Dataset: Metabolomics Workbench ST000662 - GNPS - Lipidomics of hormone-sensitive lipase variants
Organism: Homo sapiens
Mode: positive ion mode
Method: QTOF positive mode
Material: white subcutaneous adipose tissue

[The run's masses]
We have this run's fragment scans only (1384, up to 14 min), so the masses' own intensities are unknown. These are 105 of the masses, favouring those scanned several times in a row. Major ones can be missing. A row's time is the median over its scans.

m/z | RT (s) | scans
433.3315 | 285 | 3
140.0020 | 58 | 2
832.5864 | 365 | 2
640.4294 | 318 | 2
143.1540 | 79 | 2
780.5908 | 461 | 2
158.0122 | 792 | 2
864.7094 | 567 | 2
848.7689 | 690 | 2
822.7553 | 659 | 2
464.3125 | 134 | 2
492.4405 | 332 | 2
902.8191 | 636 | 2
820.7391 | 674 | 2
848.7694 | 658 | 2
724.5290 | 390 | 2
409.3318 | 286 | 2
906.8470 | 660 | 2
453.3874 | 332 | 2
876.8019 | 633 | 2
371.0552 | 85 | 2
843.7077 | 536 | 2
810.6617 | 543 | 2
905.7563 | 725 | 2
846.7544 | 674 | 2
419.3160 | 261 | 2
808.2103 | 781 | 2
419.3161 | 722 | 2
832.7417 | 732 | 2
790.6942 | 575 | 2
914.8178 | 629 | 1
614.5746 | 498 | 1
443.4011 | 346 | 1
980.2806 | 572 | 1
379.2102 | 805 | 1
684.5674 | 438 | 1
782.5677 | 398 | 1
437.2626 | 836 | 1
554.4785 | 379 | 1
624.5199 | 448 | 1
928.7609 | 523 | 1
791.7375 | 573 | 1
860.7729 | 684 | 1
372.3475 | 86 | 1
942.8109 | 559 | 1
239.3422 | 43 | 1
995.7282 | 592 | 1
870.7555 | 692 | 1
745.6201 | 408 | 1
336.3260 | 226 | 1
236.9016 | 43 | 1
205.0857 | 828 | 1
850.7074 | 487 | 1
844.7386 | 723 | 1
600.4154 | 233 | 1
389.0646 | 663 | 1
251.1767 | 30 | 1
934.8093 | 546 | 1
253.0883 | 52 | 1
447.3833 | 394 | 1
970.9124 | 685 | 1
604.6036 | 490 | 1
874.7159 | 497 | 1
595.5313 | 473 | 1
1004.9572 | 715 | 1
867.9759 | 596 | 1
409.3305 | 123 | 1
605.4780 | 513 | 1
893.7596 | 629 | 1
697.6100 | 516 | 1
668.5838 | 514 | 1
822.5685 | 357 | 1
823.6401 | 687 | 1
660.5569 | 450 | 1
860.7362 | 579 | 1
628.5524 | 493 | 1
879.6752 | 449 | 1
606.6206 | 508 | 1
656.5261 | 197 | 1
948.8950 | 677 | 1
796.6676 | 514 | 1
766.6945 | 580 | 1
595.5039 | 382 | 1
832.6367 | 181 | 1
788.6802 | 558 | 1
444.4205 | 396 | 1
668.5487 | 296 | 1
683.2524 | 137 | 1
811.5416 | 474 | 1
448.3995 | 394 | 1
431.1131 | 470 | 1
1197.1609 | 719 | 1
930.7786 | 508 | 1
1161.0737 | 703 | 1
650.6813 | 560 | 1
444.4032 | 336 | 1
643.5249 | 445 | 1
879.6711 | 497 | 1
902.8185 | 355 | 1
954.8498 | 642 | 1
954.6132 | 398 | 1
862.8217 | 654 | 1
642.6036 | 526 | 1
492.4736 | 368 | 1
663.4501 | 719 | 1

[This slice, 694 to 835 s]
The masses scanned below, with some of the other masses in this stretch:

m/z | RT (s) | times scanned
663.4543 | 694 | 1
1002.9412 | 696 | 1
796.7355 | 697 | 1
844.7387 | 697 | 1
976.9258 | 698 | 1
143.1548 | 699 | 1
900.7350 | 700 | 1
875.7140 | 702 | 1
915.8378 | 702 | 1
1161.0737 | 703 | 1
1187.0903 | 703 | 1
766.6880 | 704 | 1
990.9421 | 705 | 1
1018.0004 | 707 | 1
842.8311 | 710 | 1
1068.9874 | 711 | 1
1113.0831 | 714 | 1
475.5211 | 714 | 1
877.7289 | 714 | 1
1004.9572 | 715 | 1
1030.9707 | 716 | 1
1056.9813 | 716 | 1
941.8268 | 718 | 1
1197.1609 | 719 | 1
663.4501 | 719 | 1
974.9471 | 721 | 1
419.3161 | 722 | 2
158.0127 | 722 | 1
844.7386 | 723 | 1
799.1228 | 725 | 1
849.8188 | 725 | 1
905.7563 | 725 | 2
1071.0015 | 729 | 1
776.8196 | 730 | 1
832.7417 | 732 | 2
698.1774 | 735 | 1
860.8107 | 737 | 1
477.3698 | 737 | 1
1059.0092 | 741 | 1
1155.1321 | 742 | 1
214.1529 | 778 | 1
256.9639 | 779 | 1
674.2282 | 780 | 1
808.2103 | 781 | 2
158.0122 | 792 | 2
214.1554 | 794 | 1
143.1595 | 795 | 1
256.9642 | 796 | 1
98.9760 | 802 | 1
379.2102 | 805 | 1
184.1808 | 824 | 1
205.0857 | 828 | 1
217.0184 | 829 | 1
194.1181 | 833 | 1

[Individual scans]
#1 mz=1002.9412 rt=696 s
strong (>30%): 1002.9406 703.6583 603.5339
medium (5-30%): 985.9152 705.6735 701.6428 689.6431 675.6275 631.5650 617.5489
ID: triacylglycerol; TG 61:2; C64H120O6; [M+NH4]+. Sum composition; the individual chains are not resolved.
Fragment ions: 1002.9406 C64H124NO6+ precursor; 985.9152 C64H121O6+; 705.6735 C46H89O4+; 703.6583 C46H87O4+; 701.6428 C46H85O4+; 689.6431 C45H85O4+; 675.6275 C44H83O4+; 631.5650 C41H75O4+; 617.5489 C40H73O4+; 603.5339 C39H71O4+

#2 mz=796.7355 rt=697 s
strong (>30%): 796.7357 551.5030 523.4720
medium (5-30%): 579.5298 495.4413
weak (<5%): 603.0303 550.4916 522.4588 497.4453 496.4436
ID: triacylglycerol; TG 46:0; C49H94O6; [M+NH4]+.
Fragment ions: 796.7357 C49H98NO6+ precursor; 551.5030 C35H67O4+; 523.4720 C33H63O4+; 495.4413 C31H59O4+

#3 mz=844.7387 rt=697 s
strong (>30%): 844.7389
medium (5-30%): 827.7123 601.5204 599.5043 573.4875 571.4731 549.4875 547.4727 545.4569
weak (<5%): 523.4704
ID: Level 3: TG 50:4 | C53H94O6 | [M+NH4]+.
Fragment ions: 844.7389 C53H98NO6+ precursor; 827.7123 C53H95O6+; 601.5204 C39H69O4+; 599.5043 C39H67O4+; 573.4875 C37H65O4+; 571.4731 C37H63O4+; 549.4875 C35H65O4+; 547.4727 C35H63O4+; 545.4569 C35H61O4+; 523.4704 C33H63O4+

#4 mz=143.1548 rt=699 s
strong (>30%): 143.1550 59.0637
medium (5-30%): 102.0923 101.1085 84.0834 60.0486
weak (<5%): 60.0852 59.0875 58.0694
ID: Best ion formula, uncertain: C8H19N2+. The call may need more than this one scan.

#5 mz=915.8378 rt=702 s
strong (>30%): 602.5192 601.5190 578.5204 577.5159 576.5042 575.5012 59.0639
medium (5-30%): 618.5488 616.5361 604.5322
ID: The ion is C59H111O6+.

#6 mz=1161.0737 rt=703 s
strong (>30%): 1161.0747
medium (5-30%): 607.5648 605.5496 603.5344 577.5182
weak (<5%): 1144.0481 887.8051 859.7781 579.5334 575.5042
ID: Best ion formula, uncertain: C73H142NO8+.

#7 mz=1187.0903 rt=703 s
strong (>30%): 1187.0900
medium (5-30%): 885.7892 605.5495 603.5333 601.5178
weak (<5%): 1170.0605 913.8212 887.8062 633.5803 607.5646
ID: Best ion formula, uncertain: C75H144NO8+.

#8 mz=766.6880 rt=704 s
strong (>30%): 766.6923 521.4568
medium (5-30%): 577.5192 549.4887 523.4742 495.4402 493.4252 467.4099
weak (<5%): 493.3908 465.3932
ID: Level 3: TG 44:1 | C47H88O6 | [M+NH4]+. Sum composition; the individual chains are not resolved.
Fragment ions: 766.6923 C47H92NO6+ precursor; 577.5192 C37H69O4+; 549.4887 C35H65O4+; 523.4742 C33H63O4+; 521.4568 C33H61O4+; 495.4402 C31H59O4+; 493.4252 C31H57O4+; 467.4099 C29H55O4+; 465.3932 C29H53O4+

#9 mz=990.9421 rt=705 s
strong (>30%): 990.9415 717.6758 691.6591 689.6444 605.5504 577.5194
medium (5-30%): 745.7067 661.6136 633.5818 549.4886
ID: [M+NH4]+ of TG 60:1, C63H120O6 (rule-based lipid annotation). Sum composition; the individual chains are not resolved.
Fragment ions: 990.9415 C63H124NO6+ precursor; 745.7067 C49H93O4+; 717.6758 C47H89O4+; 691.6591 C45H87O4+; 689.6444 C45H85O4+; 661.6136 C43H81O4+; 633.5818 C41H77O4+; 605.5504 C39H73O4+; 577.5194 C37H69O4+; 549.4886 C35H65O4+

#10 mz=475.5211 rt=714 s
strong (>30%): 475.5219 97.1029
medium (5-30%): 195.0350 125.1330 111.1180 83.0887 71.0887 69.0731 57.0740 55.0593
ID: By mass alone: 125.1330 C9H17+, 111.1180 C8H15+.

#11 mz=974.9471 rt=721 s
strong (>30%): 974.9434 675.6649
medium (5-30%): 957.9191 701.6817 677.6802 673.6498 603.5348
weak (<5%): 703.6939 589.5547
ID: Best ion formula, uncertain: C63H124NO5+.
Fragment ions: 974.9434 C63H124NO5+ precursor; 957.9191 C63H121O5+; 701.6817 C47H89O3+; 677.6802 C45H89O3+; 675.6649 C45H87O3+; 673.6498 C45H85O3+

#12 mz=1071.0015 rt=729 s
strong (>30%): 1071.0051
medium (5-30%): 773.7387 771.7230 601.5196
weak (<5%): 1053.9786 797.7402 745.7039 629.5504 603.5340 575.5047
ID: C69H132NO6+; most likely C69H128O6 as [M+NH4]+. No structure assigned. Likely class: Glycerolipids.
Fragment ions: 1071.0051 C69H132NO6+ precursor; 1053.9786 C69H129O6+; 773.7387 C51H97O4+; 771.7230 C51H95O4+; 745.7039 C49H93O4+; 603.5340 C39H71O4+; 601.5196 C39H69O4+

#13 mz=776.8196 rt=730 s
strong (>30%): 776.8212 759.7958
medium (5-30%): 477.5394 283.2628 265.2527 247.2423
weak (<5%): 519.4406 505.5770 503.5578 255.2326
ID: C52H106NO2+; most likely C52H102O2 as [M+NH4]+. No structure assigned. Likely class: Fatty Acyls.
Fragment ions: 776.8212 C52H106NO2+ precursor; 759.7958 C52H103O2+; 503.5578 C36H71+; 477.5394 C34H69+; 283.2628 C18H35O2+; 265.2527 C18H33O+; 255.2326 C16H31O2+; 247.2423 C18H31+
Ranked candidates for C52H102O2 [M+NH4]+: 31-methyltritriacontyl (Z)-octadec-9-enoate, CCCCCCCCC=CCCCCCCCC(=O)OCCCCCCCCCCCCCCCCCCCCCCCCCCCCCCC(C)CC (0.16); 32-methyltritriacontyl (Z)-octadec-9-enoate, CCCCCCCCC=CCCCCCCCC(=O)OCCCCCCCCCCCCCCCCCCCCCCCCCCCCCCCC(C)C (0.08); tetratriacontyl (Z)-octadec-9-enoate, CCCCCCCCC=CCCCCCCCC(=O)OCCCCCCCCCCCCCCCCCCCCCCCCCCCCCCCCCC (0.07); CCCCCCCCC=CCCCCCCCC(=O)OCCC(C)CC(CCC(CC)CC(C)C(CC)CC(C)CCCC(C)CCCCCC)C(C)C (0.06); none of these (0.63)

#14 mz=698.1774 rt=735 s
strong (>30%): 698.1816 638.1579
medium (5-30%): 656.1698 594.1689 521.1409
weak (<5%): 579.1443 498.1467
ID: Precursor loses C2H2O to 656.1698, C2H4O2 to 638.1579.

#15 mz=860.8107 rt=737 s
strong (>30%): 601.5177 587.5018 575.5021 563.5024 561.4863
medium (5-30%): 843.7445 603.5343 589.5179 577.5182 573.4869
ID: Level 3: C55H102O5 | [M+NH4]+ | TG O-52:3 or isomer. Class: ether triacylglycerol.
Fragment ions: 589.5179 C38H69O4+; 563.5024 C36H67O4+; 561.4863 C36H65O4+

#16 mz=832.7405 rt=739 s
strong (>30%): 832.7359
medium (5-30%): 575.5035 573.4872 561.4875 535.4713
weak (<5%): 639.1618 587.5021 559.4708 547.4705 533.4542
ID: Lipid: TG 49:3 (C52H94O6, [M+NH4]+).
Fragment ions: 832.7359 C52H98NO6+ precursor; 587.5021 C38H67O4+; 575.5035 C37H67O4+; 573.4872 C37H65O4+; 561.4875 C36H65O4+; 559.4708 C36H63O4+; 547.4705 C35H63O4+; 535.4713 C34H63O4+; 533.4542 C34H61O4+

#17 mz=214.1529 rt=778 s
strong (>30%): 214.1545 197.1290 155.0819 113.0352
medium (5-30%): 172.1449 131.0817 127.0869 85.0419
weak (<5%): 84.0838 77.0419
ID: C10H20N3O2+; most likely C10H19N3O2 as [M+H]+. No structure assigned.
Fragment ions: 214.1545 C10H20N3O2+ precursor; 197.1290 C10H17N2O2+; 172.1449 C8H18N3O+; 155.0819 C7H11N2O2+; 131.0817 C5H11N2O2+; 127.0869 C6H11N2O+; 113.0352 C4H5N2O2+

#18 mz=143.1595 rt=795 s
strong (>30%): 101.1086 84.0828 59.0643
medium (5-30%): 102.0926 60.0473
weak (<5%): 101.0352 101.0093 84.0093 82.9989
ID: No annotation.

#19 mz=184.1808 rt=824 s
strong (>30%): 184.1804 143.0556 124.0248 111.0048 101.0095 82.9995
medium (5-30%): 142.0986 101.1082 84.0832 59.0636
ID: Best ion formula, uncertain: C10H22N3+. This ion alone may not settle the call. Some main peaks are unassigned, so the spectrum may be mixed.

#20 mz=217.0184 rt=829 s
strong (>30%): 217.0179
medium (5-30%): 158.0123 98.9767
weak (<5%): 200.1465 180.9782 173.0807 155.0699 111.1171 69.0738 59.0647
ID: Unassigned.

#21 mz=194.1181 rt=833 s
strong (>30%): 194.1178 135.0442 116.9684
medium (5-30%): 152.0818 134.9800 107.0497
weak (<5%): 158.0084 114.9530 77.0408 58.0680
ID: The ion is C11H16NO2+.
Fragment ions: 194.1178 C11H16NO2+ precursor; 135.0442 C8H7O2+; 107.0497 C7H7O+

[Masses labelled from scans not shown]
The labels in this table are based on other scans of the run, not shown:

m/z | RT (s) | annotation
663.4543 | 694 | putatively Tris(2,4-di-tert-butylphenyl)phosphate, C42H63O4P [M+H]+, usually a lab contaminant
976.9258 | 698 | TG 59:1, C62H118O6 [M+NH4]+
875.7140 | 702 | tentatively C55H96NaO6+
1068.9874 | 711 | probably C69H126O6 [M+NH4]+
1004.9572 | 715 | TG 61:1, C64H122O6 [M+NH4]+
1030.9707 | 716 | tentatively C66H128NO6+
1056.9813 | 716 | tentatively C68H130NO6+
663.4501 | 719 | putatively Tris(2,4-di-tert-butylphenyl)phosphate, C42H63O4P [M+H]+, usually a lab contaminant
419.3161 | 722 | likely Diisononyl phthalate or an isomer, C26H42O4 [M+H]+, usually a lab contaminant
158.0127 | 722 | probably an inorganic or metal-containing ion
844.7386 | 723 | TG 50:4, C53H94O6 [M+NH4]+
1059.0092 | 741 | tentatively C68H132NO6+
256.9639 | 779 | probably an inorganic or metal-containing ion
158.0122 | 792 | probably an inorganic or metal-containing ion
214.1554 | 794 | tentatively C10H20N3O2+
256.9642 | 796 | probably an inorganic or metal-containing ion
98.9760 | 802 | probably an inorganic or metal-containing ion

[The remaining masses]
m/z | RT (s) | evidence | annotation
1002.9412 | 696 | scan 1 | TG 61:2, C64H120O6 [M+NH4]+
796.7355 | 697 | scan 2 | TG 46:0, C49H94O6 [M+NH4]+
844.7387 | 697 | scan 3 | TG 50:4, C53H94O6 [M+NH4]+
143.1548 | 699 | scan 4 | tentatively C8H19N2+
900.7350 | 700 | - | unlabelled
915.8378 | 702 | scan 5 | probably C59H111O6+
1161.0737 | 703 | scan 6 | tentatively C73H142NO8+
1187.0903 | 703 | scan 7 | tentatively C75H144NO8+
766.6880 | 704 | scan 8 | TG 44:1, C47H88O6 [M+NH4]+
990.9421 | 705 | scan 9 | TG 60:1, C63H120O6 [M+NH4]+
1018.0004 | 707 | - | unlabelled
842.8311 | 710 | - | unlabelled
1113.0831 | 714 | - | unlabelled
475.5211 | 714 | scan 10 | unlabelled
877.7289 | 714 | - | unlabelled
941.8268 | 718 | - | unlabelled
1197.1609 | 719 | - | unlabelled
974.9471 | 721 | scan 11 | tentatively C63H124NO5+
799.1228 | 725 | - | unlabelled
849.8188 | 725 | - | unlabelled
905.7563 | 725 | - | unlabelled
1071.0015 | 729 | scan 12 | probably C69H128O6 [M+NH4]+
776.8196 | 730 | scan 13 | probably C52H102O2 [M+NH4]+
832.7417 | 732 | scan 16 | TG 49:3, C52H94O6 [M+NH4]+
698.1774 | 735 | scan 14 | unlabelled
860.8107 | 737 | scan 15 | tentatively TG O-52:3 or an isomer, C55H102O5 [M+NH4]+
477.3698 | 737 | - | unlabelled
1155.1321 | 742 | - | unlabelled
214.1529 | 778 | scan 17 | probably C10H19N3O2 [M+H]+
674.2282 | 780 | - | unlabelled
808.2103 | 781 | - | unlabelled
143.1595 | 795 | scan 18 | unlabelled
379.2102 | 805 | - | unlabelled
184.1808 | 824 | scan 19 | tentatively C10H22N3+ (the spectrum may be mixed)
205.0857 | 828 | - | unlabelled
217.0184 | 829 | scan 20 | unlabelled
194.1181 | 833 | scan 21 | C11H16NO2+